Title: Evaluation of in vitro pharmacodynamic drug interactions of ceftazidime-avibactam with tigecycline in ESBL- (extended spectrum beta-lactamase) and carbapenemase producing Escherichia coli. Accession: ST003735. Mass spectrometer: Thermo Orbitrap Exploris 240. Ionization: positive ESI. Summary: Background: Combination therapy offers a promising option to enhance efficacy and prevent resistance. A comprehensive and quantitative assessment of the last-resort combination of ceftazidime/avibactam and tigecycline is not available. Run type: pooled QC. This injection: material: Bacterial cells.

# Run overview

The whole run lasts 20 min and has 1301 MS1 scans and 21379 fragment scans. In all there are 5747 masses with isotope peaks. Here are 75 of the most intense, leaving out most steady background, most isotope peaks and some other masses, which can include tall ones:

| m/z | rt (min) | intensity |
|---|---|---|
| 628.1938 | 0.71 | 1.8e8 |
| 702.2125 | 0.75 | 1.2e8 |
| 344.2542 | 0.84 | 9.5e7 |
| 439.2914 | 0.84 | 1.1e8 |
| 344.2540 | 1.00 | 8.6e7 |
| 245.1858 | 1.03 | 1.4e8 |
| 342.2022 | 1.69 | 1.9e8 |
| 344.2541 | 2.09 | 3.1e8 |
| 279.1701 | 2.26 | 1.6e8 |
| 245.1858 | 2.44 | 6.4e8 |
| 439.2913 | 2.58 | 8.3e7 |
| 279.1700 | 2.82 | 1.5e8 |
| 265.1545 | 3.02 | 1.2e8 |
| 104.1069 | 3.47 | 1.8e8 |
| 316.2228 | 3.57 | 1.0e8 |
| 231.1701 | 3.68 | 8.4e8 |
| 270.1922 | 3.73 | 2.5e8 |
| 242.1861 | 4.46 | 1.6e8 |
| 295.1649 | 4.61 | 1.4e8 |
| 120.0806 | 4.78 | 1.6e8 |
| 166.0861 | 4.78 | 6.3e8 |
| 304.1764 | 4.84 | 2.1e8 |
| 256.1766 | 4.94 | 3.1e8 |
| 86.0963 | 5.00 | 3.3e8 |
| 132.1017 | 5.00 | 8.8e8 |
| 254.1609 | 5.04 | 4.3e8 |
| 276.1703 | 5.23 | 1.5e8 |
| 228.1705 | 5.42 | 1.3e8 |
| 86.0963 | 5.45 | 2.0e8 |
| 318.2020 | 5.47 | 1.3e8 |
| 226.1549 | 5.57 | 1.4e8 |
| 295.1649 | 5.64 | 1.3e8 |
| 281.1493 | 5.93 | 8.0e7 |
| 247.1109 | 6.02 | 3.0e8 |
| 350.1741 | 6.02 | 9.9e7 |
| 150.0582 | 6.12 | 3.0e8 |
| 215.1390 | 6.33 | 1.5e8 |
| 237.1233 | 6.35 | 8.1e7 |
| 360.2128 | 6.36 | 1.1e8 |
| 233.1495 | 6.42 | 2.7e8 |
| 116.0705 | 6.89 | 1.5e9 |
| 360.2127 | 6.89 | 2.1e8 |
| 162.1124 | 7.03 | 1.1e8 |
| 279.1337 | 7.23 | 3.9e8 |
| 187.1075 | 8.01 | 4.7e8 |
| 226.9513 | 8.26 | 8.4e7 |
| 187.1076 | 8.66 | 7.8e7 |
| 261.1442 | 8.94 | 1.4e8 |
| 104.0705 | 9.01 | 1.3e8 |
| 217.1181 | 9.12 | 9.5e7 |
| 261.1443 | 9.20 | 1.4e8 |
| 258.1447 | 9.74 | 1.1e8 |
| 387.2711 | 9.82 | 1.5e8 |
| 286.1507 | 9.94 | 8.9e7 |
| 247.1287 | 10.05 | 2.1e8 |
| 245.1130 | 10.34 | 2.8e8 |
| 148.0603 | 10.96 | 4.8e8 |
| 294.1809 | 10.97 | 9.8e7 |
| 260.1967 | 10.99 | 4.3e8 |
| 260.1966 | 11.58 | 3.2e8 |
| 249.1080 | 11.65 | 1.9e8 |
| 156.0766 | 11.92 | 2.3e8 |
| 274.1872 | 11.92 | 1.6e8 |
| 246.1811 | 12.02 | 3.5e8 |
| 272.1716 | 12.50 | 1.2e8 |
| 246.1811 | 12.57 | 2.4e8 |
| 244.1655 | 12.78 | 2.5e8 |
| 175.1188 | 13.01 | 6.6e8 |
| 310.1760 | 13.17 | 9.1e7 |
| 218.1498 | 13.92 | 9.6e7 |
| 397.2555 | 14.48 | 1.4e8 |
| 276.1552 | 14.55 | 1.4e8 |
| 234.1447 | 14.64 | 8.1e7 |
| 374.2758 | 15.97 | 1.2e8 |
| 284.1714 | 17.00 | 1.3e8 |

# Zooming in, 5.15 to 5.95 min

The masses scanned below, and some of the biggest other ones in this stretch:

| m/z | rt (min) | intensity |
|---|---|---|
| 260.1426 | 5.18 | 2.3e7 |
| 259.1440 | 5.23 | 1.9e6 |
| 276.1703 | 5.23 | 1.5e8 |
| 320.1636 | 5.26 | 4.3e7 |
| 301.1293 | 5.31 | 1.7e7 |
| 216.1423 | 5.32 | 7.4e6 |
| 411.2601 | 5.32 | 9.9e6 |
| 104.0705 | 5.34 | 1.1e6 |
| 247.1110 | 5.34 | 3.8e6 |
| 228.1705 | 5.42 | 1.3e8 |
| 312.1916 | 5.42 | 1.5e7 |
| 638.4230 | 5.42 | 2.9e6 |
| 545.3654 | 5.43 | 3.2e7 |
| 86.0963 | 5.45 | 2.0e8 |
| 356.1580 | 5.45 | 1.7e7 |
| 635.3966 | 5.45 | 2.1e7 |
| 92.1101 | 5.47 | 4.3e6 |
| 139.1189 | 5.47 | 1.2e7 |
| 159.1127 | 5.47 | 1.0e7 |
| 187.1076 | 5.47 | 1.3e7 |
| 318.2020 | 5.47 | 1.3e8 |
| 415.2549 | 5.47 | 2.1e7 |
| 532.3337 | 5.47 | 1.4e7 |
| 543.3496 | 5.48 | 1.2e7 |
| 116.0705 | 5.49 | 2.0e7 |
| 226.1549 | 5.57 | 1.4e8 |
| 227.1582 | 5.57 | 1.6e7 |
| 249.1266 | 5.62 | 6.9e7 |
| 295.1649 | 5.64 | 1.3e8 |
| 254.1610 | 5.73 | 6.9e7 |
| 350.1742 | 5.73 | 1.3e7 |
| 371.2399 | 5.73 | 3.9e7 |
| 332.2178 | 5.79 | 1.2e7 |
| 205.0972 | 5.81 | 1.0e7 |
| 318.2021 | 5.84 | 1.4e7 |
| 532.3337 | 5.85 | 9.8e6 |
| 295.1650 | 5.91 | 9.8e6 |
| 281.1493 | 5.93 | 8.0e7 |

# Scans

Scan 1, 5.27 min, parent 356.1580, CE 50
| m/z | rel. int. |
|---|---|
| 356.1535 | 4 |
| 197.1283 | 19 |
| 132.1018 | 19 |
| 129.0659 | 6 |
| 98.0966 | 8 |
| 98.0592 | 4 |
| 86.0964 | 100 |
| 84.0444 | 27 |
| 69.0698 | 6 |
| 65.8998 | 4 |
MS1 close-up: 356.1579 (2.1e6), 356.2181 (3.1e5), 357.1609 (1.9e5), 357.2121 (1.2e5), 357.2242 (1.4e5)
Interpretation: C14H27KN3O5+; most likely C14H27N3O5 as [M+K]+. No structure assigned. This ion alone may not settle the call. Confidence 0.89.
Peak assignments:
  69.0698: C5H9+
  84.0444: C4H6NO+
  86.0964: C5H12N+
  98.0966: C6H12N+
  129.0659: C5H9N2O2+
  132.1018: C6H14NO2+
  197.1283: C10H17N2O2+

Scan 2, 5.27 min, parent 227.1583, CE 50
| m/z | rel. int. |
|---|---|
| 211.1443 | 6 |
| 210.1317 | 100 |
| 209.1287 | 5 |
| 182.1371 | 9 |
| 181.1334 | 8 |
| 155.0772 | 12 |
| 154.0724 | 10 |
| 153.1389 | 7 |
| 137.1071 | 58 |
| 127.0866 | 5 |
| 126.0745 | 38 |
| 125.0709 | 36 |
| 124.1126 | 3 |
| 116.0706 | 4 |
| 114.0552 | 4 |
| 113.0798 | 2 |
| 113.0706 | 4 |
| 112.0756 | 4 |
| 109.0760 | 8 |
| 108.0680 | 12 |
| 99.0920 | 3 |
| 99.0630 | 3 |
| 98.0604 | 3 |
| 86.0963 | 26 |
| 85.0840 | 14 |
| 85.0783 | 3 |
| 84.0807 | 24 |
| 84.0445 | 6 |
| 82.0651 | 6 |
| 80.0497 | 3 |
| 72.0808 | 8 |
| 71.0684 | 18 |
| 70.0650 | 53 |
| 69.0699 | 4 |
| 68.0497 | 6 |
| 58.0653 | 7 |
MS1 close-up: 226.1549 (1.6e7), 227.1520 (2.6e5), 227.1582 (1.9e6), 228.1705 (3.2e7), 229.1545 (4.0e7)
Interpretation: C11H20N3O2+; most likely C11H19N3O2 as [M+H]+. No structure assigned. Confidence 0.77. Likely class: Carboxylic acids and derivatives. The selected precursor is its M+1 isotope peak. The spectrum may be mixed.

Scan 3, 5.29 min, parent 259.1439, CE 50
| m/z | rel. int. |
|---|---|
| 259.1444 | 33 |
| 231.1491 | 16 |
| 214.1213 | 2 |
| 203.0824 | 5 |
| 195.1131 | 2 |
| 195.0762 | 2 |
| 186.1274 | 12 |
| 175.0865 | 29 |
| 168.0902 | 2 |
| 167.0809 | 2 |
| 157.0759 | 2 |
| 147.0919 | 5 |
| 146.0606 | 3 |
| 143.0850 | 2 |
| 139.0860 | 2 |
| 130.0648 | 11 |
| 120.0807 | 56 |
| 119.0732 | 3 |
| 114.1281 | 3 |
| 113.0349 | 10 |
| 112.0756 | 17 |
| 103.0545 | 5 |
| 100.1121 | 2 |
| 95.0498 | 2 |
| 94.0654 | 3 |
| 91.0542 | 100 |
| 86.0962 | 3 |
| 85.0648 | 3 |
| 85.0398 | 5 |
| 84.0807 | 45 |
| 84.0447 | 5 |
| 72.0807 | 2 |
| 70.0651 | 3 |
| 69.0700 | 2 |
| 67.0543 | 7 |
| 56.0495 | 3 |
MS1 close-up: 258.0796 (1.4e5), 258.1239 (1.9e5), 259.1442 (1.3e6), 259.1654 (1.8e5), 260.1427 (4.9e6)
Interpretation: C15H19N2O2+; most likely C15H18N2O2 as [M+H]+. No structure assigned. Confidence 0.80. Likely class: Carboxylic acids and derivatives.
Peak assignments:
  67.0543: C5H7+
  84.0447: C4H6NO+
  84.0807: C5H10N+
  85.0398: C3H5N2O+
  91.0542: C7H7+
  103.0545: C8H7+
  112.0756: C6H10NO+
  113.0349: C4H5N2O2+
  120.0807: C8H10N+
  130.0648: C9H8N+
  147.0919: C9H11N2+
  175.0865: C10H11N2O+ (loss of C5H8O)
  186.1274: C13H16N+ (loss of C2H3NO2)
  203.0824: C11H11N2O2+ (loss of C4H8)
  231.1491: C14H19N2O+ (loss of CO)
  259.1444: C15H19N2O2+ (precursor)

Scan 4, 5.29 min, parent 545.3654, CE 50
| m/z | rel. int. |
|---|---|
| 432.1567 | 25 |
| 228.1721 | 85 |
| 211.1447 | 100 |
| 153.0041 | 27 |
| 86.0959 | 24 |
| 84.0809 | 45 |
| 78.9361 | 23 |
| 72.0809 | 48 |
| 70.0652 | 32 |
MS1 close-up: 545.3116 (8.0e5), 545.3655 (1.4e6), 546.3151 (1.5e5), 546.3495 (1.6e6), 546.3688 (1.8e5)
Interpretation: Fragments with one fitting formula: 84.0809 C5H10N+, 72.0809 C4H10N+, 70.0652 C4H8N+.

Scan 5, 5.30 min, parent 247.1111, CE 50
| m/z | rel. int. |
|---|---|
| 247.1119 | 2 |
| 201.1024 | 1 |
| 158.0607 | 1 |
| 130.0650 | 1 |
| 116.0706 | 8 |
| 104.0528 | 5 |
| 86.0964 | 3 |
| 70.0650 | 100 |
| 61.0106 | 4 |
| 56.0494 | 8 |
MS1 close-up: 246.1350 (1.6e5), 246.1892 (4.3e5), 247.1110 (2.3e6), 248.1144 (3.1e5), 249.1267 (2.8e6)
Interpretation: [M+H]+ of C10H18N2O3S; probably Methionylproline, CSCCC(N)C(=O)N1CCCC1C(=O)O or a near isomer. Confidence 0.73. Likely class: Carboxylic acids and derivatives.
Peak assignments:
  56.0494: C3H6N+
  70.0650: C4H8N+
  104.0528: C4H10NS+
  116.0706: C5H10NO2+
  247.1119: C10H19N2O3S+ (precursor)

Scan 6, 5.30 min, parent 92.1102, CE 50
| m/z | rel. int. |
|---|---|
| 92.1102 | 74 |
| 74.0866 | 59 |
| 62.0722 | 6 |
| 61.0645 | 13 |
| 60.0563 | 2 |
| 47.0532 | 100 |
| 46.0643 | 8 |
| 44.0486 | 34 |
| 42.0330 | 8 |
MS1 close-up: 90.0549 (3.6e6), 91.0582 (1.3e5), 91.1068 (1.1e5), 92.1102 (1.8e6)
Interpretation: Precursor loses C2H7N to 47.0532.

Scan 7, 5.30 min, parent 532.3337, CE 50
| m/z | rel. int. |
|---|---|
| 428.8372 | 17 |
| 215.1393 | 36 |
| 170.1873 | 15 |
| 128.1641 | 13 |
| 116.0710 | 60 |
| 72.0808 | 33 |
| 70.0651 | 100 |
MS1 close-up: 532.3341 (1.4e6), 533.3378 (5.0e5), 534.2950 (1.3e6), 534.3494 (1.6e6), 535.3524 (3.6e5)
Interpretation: Fragments with one fitting formula: 116.0710 C5H10NO2+, 72.0808 C4H10N+, 70.0651 C4H8N+.

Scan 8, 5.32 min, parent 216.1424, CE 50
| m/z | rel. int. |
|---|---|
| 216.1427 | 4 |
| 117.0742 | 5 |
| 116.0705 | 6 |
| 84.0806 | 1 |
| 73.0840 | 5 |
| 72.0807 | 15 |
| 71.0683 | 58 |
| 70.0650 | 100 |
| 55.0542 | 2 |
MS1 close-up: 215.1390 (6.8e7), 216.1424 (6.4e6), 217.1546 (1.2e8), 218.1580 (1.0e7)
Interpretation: [M+H]+ of C10H18N2O3; probably H-Pro-Val-OH, CC(C)C(NC(=O)C1CCCN1)C(=O)O or a near isomer. Confidence 0.73. Likely class: Carboxylic acids and derivatives. The selected precursor is its M+1 isotope peak.

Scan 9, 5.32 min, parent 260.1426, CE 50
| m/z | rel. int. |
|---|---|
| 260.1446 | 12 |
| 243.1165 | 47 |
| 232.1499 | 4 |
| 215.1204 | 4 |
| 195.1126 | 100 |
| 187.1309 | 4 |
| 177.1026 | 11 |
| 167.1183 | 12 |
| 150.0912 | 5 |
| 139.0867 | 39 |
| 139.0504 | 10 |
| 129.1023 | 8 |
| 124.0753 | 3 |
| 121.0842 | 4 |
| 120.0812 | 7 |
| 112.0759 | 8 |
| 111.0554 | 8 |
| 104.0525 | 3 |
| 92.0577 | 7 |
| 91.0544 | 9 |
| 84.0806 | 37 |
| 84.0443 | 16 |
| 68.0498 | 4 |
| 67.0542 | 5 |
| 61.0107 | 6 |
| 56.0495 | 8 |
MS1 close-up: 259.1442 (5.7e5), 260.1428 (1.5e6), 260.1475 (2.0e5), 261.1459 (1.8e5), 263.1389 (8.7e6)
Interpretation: C11H22N3O2S+; most likely C11H21N3O2S as [M+H]+. No structure assigned. Confidence 0.85.
Peak assignments:
  56.0495: C3H6N+
  61.0107: C2H5S+
  67.0542: C5H7+
  84.0443: C4H6NO+
  84.0806: C5H10N+
  91.0544: C7H7+
  111.0554: C5H7N2O+
  112.0759: C6H10NO+
  120.0812: C8H10N+
  129.1023: C6H13N2O+
  139.0504: C6H7N2O2+
  139.0867: C7H11N2O+
  150.0912: C9H12NO+
  167.1183: C9H15N2O+ (loss of C2H7NOS)
  177.1026: C10H13N2O+
  195.1126: C10H15N2O2+
  243.1165: C11H19N2O2S+ (loss of NH3)
  260.1446: C11H22N3O2S+ (precursor)

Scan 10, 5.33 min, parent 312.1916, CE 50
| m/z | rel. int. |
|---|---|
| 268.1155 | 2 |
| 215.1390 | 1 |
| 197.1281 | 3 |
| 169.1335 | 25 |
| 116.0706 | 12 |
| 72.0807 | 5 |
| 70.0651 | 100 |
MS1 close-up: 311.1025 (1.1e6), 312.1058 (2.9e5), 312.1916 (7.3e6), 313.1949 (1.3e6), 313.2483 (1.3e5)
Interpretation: Tentatively Pro-Val-Pro, CC(C)C(NC(=O)C1CCCN1)C(=O)N1CCCC1C(=O)O or a related isomer (C15H25N3O4, [M+H]+). Confidence 0.64. Likely class: Carboxylic acids and derivatives.
Peak assignments:
  70.0651: C4H8N+
  72.0807: C4H10N+
  116.0706: C5H10NO2+
  169.1335: C9H17N2O+

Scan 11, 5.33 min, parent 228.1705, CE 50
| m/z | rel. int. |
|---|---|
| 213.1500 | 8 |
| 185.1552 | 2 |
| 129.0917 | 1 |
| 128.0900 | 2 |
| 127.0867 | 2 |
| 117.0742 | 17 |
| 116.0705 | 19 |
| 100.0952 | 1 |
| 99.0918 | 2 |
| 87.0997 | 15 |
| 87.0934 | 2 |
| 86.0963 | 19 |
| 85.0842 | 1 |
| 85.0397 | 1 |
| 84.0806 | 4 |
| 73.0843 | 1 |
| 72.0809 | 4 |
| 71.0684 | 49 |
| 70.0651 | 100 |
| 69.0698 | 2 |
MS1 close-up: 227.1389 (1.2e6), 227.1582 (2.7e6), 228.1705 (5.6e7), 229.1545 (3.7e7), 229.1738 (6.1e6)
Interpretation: C11H22N3O2+; most likely C11H21N3O2 as [M+H]+. No structure assigned. Confidence 0.75.
Peak assignments:
  70.0651: C4H8N+
  72.0809: C4H10N+
  84.0806: C5H10N+
  86.0963: C5H12N+
  116.0705: C5H10NO2+

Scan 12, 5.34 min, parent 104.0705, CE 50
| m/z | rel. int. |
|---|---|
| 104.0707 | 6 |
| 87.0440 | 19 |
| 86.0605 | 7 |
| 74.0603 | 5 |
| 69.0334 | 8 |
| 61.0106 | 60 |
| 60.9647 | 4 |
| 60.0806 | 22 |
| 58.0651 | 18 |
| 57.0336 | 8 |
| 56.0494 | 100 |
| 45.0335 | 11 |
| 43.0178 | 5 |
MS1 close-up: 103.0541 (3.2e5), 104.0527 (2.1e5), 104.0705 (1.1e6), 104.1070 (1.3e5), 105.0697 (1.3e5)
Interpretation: C4H10NO2+; most likely C4H9NO2 as [M+H]+. No structure assigned. Confidence 0.85.
Candidates for C4H9NO2 [M+H]+, with the chance of each:
  (3-aminooxetan-3-yl)methanol, NC1(CO)COC1 (0.11)
  other (0.89)
Peak assignments:
  43.0178: C2H3O+ (loss of C2H7NO)
  45.0335: C2H5O+ (loss of C2H5NO)
  56.0494: C3H6N+ (loss of CH4O2)
  57.0336: C3H5O+ (loss of CH5NO)
  58.0651: C3H8N+ (loss of CH2O2)
  60.0806: C3H10N+ (loss of CO2)
  69.0334: C4H5O+ (loss of H2O + NH3)
  74.0603: C3H8NO+ (loss of CH2O)
  86.0605: C4H8NO+ (loss of H2O)
  87.0440: C4H7O2+ (loss of NH3)
  104.0707: C4H10NO2+ (precursor)

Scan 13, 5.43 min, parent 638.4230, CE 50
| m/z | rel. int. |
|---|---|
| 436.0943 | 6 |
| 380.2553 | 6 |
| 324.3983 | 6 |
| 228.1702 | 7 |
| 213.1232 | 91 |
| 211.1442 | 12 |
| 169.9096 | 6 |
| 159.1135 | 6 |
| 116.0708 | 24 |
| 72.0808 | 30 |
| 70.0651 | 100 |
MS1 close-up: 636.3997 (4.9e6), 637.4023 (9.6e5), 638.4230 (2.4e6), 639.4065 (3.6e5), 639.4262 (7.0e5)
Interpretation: C31H56N7O7+; most likely C31H55N7O7 as [M+H]+. No structure assigned. Confidence 0.92. Likely class: Polypeptides.
Peak assignments:
  70.0651: C4H8N+
  72.0808: C4H10N+
  116.0708: C5H10NO2+
  159.1135: C7H15N2O2+
  211.1442: C11H19N2O2+
  213.1232: C10H17N2O3+
  228.1702: C11H22N3O2+

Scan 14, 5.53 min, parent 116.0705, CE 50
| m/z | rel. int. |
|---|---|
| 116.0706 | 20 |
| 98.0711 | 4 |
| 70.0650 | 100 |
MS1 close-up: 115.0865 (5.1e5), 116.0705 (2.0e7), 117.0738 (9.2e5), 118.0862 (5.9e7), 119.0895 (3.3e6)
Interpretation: The ion is C5H10NO2+. Confidence 1.00. Likely class: Carboxylic acids and derivatives. May be an in-source fragment.
Peak assignments:
  70.0650: C4H8N+ (loss of CH2O2)
  116.0706: C5H10NO2+ (precursor)

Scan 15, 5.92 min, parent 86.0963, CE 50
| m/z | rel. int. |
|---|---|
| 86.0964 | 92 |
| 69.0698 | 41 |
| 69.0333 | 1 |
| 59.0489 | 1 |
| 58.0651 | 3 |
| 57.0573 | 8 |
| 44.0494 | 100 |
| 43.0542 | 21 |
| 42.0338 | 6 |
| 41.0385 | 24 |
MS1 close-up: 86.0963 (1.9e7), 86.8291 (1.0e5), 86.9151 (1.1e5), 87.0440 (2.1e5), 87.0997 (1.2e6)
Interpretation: This mass peaks at the same time as that of scan 11, whose fragments include this mass, so it may be a piece formed before the scan. Going by this scan only: The ion is C5H12N+. Confidence 1.00.
Peak assignments:
  41.0385: C3H5+ (loss of C2H7N)
  42.0338: C2H4N+ (loss of C3H8)
  43.0542: C3H7+ (loss of C2H5N)
  44.0494: C2H6N+ (loss of C3H6)
  69.0698: C5H9+ (loss of NH3)
  86.0964: C5H12N+ (precursor)

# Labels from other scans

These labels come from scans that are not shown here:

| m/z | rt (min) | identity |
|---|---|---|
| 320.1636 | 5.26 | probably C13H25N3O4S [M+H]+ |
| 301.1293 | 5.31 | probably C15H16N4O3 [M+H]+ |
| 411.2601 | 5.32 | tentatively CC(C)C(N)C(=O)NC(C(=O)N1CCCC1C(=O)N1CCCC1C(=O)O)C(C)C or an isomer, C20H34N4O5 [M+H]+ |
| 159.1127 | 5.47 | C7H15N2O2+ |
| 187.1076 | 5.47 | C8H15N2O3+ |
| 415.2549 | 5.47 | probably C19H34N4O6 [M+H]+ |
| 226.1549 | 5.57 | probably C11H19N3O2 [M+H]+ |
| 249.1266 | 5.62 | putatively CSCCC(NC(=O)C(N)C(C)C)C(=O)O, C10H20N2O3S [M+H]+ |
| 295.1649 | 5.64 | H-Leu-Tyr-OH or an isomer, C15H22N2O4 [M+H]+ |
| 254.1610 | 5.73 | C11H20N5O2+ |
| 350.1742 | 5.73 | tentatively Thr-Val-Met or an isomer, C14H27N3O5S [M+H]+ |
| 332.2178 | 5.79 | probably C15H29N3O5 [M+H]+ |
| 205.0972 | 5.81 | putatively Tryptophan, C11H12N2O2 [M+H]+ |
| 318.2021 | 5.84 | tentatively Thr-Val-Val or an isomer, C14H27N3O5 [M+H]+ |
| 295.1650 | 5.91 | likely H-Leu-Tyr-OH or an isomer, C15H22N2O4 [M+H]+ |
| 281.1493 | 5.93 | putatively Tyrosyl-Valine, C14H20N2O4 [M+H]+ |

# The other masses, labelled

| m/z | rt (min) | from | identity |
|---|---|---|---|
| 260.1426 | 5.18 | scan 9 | probably C11H21N3O2S [M+H]+ |
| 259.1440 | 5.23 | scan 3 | probably C15H18N2O2 [M+H]+ |
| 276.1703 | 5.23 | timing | probably [M+NH4]+ of the molecule that gives 259.1440 (C15H18N2O2) |
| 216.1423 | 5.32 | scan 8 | perhaps an isotope peak of C10H19N2O3+ |
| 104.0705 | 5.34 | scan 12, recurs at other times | probably C4H9NO2 [M+H]+ (perhaps background, or a peak's tail) |
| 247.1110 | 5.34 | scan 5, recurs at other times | likely Methionylproline or an isomer, C10H18N2O3S [M+H]+ (perhaps background, or a peak's tail) |
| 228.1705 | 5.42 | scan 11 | probably C11H21N3O2 [M+H]+ |
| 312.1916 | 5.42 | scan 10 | tentatively Pro-Val-Pro or an isomer, C15H25N3O4 [M+H]+ |
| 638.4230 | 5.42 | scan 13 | probably C31H55N7O7 [M+H]+ |
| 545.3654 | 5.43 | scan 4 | unknown |
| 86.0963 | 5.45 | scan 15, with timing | C5H12N+, probably an in-source fragment of the molecule that gives 228.1705 (C11H21N3O2) |
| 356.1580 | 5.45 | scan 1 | probably C14H27N3O5 [M+K]+ |
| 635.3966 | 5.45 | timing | probably [2M+H]+ of the molecule that gives 356.1580 (C14H27N3O5) |
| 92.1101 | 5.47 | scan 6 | unknown |
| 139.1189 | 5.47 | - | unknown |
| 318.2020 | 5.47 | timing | probably [M+H]+ of the molecule that gives 356.1580 (C14H27N3O5) |
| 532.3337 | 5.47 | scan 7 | unknown |
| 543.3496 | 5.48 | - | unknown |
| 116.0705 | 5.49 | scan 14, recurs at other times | C5H10NO2+ (perhaps background, or a peak's tail) |
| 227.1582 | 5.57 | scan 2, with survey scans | probably an isotope peak of 226.1549 |
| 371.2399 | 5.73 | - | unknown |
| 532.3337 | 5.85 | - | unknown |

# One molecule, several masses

- At 5.23 min, 2 masses probably come from one molecule, C15H18N2O2: 259.1440 [M+H]+ and 276.1703 [M+NH4]+.
- At 5.42 min, 2 masses probably come from one molecule, C11H21N3O2: 228.1705 [M+H]+ and 86.0963 fragment.
- At 5.45 min, 3 masses probably come from one molecule, C14H27N3O5: 356.1580 [M+K]+, 318.2020 [M+H]+ and 635.3966 [2M+H]+.